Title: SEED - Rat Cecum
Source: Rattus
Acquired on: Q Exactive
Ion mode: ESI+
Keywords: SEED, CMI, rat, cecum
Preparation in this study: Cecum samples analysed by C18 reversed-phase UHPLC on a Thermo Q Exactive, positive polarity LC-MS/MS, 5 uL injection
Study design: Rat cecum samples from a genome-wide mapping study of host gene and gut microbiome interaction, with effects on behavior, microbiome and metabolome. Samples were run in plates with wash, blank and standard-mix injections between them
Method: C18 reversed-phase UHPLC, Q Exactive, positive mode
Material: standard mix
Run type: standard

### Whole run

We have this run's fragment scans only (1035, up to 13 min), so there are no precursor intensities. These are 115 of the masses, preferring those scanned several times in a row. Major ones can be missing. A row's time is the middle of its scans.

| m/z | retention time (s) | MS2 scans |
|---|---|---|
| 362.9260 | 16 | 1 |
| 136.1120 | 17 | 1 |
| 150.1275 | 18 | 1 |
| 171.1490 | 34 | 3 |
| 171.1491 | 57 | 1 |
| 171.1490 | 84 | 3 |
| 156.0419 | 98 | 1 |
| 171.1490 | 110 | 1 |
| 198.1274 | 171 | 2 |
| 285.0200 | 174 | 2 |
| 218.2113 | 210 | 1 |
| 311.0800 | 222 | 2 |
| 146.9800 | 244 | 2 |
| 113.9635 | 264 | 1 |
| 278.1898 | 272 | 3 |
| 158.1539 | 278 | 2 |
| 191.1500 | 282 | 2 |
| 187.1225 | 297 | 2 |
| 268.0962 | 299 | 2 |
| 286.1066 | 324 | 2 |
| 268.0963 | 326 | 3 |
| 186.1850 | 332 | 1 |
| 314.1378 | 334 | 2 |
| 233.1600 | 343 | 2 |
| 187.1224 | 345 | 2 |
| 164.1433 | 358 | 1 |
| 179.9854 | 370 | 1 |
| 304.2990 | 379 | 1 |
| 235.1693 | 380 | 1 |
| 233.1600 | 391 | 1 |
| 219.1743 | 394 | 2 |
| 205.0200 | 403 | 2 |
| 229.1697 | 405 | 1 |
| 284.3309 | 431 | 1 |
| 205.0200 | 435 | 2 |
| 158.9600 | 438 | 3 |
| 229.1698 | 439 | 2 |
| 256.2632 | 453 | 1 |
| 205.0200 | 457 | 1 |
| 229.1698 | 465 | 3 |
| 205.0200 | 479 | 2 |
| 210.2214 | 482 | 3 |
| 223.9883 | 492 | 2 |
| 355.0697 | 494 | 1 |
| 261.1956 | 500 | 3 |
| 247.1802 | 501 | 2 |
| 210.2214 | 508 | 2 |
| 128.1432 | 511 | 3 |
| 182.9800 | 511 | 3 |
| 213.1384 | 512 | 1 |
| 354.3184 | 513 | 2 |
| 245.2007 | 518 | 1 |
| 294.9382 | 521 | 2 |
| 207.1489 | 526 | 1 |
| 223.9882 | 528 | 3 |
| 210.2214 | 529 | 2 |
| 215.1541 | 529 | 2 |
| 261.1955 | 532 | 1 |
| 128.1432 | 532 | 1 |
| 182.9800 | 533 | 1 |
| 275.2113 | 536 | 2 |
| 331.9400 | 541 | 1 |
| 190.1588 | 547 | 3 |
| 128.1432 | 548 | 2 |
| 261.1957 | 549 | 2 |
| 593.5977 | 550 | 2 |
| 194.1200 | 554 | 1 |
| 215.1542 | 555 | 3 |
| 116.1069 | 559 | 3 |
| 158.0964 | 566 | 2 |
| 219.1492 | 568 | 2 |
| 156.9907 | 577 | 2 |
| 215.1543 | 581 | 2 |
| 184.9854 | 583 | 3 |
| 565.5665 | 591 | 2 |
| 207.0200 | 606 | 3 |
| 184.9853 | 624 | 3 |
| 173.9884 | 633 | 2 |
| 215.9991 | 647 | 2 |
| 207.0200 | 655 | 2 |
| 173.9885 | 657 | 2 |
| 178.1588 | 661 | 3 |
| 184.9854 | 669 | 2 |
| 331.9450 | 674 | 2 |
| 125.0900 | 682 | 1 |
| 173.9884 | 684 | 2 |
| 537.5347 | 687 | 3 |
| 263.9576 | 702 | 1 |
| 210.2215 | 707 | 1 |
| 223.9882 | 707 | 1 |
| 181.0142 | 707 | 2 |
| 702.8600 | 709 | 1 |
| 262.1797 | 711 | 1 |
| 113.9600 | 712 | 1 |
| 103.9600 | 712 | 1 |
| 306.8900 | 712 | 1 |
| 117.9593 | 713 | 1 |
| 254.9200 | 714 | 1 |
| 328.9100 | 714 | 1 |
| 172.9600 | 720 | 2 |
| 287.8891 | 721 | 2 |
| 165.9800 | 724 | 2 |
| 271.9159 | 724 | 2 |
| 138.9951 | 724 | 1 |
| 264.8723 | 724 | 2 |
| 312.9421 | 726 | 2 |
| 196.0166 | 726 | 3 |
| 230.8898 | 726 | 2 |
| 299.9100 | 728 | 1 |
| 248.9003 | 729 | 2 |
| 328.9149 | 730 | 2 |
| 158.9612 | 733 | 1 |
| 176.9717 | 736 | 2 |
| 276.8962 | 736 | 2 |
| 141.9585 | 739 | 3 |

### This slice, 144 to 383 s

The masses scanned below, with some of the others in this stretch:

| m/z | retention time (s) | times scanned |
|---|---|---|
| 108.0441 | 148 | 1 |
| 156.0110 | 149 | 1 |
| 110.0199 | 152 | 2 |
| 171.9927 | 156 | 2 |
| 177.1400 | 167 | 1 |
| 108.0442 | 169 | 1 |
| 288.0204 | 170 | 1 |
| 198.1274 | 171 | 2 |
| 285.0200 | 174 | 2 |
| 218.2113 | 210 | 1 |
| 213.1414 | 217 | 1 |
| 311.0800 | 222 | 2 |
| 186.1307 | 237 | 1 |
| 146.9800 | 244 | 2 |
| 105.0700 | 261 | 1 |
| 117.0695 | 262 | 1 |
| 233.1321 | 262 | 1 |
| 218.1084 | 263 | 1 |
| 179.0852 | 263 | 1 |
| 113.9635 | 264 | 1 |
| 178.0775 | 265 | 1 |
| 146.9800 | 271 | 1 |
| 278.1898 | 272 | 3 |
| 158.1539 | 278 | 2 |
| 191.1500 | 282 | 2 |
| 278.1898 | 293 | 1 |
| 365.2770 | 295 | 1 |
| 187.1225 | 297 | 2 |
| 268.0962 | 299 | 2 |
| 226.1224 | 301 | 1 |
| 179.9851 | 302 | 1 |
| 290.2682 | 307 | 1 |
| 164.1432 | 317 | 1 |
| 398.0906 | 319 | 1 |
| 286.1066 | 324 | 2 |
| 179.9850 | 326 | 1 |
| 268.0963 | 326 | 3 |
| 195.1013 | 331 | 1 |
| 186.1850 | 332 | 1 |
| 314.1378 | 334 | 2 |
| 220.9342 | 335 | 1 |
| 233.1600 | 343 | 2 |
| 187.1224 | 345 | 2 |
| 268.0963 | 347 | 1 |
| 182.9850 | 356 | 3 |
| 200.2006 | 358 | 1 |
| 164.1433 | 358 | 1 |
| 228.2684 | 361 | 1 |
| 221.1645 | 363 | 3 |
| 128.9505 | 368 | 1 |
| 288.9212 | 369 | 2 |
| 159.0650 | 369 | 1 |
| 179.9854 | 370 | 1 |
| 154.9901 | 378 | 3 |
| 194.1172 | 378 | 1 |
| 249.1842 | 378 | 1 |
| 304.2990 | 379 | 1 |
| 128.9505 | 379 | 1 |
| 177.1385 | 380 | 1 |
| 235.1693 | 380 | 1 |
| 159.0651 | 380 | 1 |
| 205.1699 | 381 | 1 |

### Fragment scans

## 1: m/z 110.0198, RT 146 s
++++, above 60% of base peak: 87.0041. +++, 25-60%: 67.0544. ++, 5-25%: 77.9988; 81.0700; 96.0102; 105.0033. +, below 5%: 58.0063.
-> Reads as inorganic or metal-containing ion. A better scan would help confirm this.

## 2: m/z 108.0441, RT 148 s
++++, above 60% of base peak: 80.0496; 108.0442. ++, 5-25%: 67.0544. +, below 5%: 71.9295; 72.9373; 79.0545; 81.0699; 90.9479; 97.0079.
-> C6H6NO+; most likely C6H5NO as [M+H]+. No structure assigned.
Candidates, with the chance of each:
- Pyridine-3-carbaldehyde, O=Cc1cccnc1 as [M+H]+ 19%
- 5-(hydroxymethyl)-1H-pyrrole-2-carbaldehyde, O=Cc1ccc(CO)[nH]1 as [M+H-H2O]+ 3%
- 3-(hydroxymethyl)-1H-pyrrole-2-carbaldehyde, O=Cc1[nH]ccc1CO as [M+H-H2O]+ 3%
- none of these 75%
Peak assignments:
- 108.0442 = C6H6NO+ precursor
- 80.0496 = C5H6N+

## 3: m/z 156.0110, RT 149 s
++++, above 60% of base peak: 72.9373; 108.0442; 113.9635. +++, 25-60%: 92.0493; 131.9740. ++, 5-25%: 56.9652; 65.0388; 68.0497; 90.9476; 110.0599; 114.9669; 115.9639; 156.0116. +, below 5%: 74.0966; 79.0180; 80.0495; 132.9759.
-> C6H6NO2S+; most likely C6H5NO2S as [M+H]+. No structure assigned.
Peak assignments:
- 156.0116 = C6H6NO2S+ precursor
- 113.9635 = C3NO2S+
- 108.0442 = C6H6NO+
- 92.0493 = C6H6N+
- 68.0497 = C4H6N+
- 65.0388 = C5H5+

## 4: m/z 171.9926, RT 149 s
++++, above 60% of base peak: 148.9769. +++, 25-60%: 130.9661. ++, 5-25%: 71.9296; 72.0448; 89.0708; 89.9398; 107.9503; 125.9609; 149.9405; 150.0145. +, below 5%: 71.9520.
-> Reads as inorganic or metal-containing ion.

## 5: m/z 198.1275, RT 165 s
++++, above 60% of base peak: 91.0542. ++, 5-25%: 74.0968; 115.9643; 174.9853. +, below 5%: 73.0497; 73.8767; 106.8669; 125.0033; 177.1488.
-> Composition C14H16N+; not identified further. A better scan would help confirm this.
Peak assignments:
- 91.0542 = C7H7+

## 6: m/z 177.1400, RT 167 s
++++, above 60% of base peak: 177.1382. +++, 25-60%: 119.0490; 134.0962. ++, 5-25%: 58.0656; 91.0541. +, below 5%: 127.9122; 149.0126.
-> C11H17N2+; most likely C11H16N2 as [M+H]+. No structure assigned.
Peak assignments:
- 177.1382 = C11H17N2+ precursor
- 134.0962 = C9H12N+
- 91.0541 = C7H7+
- 58.0656 = C3H8N+

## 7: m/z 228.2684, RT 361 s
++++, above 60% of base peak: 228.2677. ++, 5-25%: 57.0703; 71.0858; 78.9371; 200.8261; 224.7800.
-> Composition C15H34N+; not identified further.

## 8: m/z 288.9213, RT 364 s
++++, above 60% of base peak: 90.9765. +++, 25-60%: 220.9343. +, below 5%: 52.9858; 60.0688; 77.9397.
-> Reads as inorganic or metal-containing ion.

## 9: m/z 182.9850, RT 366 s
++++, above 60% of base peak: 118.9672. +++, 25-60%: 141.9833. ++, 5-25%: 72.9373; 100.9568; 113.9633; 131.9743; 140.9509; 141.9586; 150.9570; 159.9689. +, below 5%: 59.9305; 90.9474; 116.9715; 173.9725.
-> Reads as inorganic or metal-containing ion.

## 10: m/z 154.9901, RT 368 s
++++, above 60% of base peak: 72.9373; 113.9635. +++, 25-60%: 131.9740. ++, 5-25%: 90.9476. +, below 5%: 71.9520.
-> Reads as inorganic or metal-containing ion.

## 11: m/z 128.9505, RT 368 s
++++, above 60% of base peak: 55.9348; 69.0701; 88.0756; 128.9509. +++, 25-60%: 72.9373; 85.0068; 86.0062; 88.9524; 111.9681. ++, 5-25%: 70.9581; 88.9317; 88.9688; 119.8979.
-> Probably not a sample metabolite as such: iron adduct ion, FeC2H3NO2+.

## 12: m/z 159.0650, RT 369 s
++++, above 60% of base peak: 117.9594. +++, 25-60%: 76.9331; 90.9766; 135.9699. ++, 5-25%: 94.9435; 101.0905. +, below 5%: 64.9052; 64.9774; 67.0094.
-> Reads as inorganic or metal-containing ion.

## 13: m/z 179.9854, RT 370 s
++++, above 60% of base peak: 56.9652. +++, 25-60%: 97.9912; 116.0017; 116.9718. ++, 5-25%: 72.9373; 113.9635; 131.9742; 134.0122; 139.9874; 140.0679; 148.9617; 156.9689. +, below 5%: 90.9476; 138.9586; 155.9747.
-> Reads as inorganic or metal-containing ion.

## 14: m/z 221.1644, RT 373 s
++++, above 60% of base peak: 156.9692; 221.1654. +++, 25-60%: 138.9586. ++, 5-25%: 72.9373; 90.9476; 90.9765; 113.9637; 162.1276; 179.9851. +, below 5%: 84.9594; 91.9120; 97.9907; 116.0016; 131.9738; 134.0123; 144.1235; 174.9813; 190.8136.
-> Reads as inorganic or metal-containing ion.

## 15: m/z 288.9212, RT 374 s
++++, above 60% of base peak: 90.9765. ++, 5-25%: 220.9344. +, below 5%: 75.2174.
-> Reads as inorganic or metal-containing ion. A better scan would help confirm this.

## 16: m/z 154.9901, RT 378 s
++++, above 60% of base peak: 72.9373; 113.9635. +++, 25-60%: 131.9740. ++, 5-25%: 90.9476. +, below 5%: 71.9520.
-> Reads as inorganic or metal-containing ion.

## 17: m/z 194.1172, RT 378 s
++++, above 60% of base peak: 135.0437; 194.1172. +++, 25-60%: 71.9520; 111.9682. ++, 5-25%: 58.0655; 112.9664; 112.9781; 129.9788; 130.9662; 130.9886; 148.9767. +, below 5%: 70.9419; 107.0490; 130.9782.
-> C11H16NO2+; most likely C11H16NO2 as [M]+. No structure assigned.

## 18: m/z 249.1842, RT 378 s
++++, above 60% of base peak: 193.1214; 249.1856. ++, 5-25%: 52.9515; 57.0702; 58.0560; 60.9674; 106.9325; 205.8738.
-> Tentatively 3',5'-Bis(tert-butyl)-4'-hydroxyacetophenone, CC(=O)c1cc(C(C)(C)C)c(O)c(C(C)(C)C)c1 (C16H24O2, [M+H]+).
Candidates for C16H24O2 [M+H]+, with the chance of each:
- 3',5'-Bis(tert-butyl)-4'-hydroxyacetophenone, CC(=O)c1cc(C(C)(C)C)c(O)c(C(C)(C)C)c1 57%
- 4-tert-butyl-2,2,6,7-tetramethyl-3H-1-benzofuran-5-ol, Cc1c(C)c2c(c(C(C)(C)C)c1O)CC(C)(C)O2 9%
- none of these 34%
Peak assignments:
- 249.1856 = C16H25O2+ precursor
- 193.1214 = C12H17O2+
- 57.0702 = C4H9+

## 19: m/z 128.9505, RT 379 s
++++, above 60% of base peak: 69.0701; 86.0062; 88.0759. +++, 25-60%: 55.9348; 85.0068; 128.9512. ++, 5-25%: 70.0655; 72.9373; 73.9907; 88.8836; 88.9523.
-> Probably not a sample metabolite as such: iron adduct ion, FeC2H3NO2+. A better scan would help confirm this.

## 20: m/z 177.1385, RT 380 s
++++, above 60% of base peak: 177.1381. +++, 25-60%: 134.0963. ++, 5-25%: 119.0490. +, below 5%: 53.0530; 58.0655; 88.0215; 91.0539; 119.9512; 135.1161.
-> C11H17N2+; most likely C11H16N2 as [M+H]+. No structure assigned.
Candidates for C11H16N2 [M+H]+, with the chance of each:
- 1-(3-Methylphenyl)piperazine, Cc1cccc(N2CCNCC2)c1 20%
- 1-(4-methylphenyl)piperazine, Cc1ccc(N2CCNCC2)cc1 5%
- Ortho-Methylphenylpiperazine, Cc1ccccc1N1CCNCC1 3%
- 1-methyl-3-phenylpiperazine, CN1CCNC(c2ccccc2)C1 3%
- none of these 69%
Peak assignments:
- 177.1381 = C11H17N2+ precursor
- 135.1161 = C10H15+
- 134.0963 = C9H12N+
- 91.0539 = C7H7+
- 58.0655 = C3H8N+

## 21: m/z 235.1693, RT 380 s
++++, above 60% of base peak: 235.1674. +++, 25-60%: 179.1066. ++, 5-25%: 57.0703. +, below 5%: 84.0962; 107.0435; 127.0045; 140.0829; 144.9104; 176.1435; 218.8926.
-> Precursor loses C4H8 to 179.1066. Tentative formulas, best first: C15H23O2+ 0.73. Under C15H23O2+: fragments: 179.1066 C11H15O2+, 57.0703 C4H9+.

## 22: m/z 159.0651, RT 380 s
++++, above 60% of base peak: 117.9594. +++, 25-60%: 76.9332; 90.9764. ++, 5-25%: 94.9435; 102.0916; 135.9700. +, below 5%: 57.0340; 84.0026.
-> Reads as inorganic or metal-containing ion.

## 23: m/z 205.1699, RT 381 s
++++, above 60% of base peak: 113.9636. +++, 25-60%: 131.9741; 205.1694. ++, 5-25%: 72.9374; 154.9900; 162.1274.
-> Tentative composition C13H21N2+. The call may need more than this one scan. Some main peaks are unassigned, so the spectrum may be mixed.

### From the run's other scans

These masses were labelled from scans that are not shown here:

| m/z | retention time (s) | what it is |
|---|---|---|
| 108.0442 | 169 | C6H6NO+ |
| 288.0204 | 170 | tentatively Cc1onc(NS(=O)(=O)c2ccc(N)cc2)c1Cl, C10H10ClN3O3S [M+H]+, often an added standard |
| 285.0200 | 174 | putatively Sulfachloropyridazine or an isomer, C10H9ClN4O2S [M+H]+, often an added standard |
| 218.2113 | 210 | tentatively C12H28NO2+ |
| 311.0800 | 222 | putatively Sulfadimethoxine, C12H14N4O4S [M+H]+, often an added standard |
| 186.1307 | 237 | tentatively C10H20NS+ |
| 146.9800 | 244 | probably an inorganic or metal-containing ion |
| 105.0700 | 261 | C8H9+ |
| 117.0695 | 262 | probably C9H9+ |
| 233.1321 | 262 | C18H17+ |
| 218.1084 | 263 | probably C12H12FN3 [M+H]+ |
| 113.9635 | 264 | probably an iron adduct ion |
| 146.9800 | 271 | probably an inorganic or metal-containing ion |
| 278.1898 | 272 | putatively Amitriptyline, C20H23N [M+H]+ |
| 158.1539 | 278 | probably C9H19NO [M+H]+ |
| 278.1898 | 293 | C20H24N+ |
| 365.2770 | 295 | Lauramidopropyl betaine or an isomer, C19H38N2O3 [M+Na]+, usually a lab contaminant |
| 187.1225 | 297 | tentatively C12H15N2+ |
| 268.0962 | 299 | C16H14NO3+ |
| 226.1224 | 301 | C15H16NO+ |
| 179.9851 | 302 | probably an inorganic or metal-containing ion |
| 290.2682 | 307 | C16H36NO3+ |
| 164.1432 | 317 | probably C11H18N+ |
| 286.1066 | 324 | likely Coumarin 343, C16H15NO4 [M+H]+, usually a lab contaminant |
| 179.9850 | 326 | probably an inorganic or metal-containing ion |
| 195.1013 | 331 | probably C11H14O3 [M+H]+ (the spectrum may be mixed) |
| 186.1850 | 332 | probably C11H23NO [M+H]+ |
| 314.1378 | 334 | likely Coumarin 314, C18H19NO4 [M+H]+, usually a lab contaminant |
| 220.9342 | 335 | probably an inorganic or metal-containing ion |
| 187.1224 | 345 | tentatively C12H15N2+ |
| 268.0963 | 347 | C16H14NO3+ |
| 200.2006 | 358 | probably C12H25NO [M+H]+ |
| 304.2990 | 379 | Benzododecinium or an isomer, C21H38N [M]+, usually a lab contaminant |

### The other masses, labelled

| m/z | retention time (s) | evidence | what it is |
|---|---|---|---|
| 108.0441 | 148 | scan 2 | probably C6H5NO [M+H]+ |
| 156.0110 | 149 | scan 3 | probably C6H5NO2S [M+H]+ |
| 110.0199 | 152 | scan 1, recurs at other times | probably an inorganic or metal-containing ion (perhaps background, or a peak's tail) |
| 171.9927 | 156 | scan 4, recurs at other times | probably an inorganic or metal-containing ion (perhaps background, or a peak's tail) |
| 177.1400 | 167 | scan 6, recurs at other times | probably C11H16N2 [M+H]+ (perhaps background, or a peak's tail) |
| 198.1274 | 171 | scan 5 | probably C14H16N+ |
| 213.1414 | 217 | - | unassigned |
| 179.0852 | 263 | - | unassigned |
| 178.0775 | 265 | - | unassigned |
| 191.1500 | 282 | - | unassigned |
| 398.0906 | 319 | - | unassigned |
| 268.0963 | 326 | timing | probably [M+H-H2O]+ of the molecule that gives 286.1066 (likely Coumarin 343), usually a lab contaminant |
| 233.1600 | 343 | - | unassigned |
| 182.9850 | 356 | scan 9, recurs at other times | probably an inorganic or metal-containing ion (perhaps background, or a peak's tail) |
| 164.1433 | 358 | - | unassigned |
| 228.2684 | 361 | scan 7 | probably C15H34N+ |
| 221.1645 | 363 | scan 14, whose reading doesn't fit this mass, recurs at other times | unassigned (perhaps background, or a peak's tail) |
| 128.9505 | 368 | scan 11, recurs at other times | probably an iron adduct ion (perhaps background, or a peak's tail) |
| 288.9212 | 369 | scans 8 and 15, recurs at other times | probably an inorganic or metal-containing ion (perhaps background, or a peak's tail) |
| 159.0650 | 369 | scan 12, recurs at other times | probably an inorganic or metal-containing ion (perhaps background, or a peak's tail) |
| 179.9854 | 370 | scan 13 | probably an inorganic or metal-containing ion |
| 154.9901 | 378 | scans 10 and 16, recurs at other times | probably an inorganic or metal-containing ion (perhaps background, or a peak's tail) |
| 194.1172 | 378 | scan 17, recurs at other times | probably C11H16NO2 [M]+ (perhaps background, or a peak's tail) |
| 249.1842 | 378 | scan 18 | tentatively 3',5'-Bis(tert-butyl)-4'-hydroxyacetophenone, C16H24O2 [M+H]+, usually a lab contaminant |
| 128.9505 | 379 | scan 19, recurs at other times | probably an iron adduct ion (perhaps background, or a peak's tail) |
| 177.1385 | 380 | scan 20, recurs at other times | probably C11H16N2 [M+H]+ (perhaps background, or a peak's tail) |
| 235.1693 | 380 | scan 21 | unassigned |
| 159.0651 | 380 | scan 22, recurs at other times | probably an inorganic or metal-containing ion (perhaps background, or a peak's tail) |
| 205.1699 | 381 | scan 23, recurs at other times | tentatively C13H21N2+ (the spectrum may be mixed) (perhaps background, or a peak's tail) |

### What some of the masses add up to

- At 324 s, 2 masses probably come from one molecule, likely Coumarin 343 (C16H15NO4), usually a lab contaminant: 286.1066 [M+H]+ and 268.0963 [M+H-H2O]+.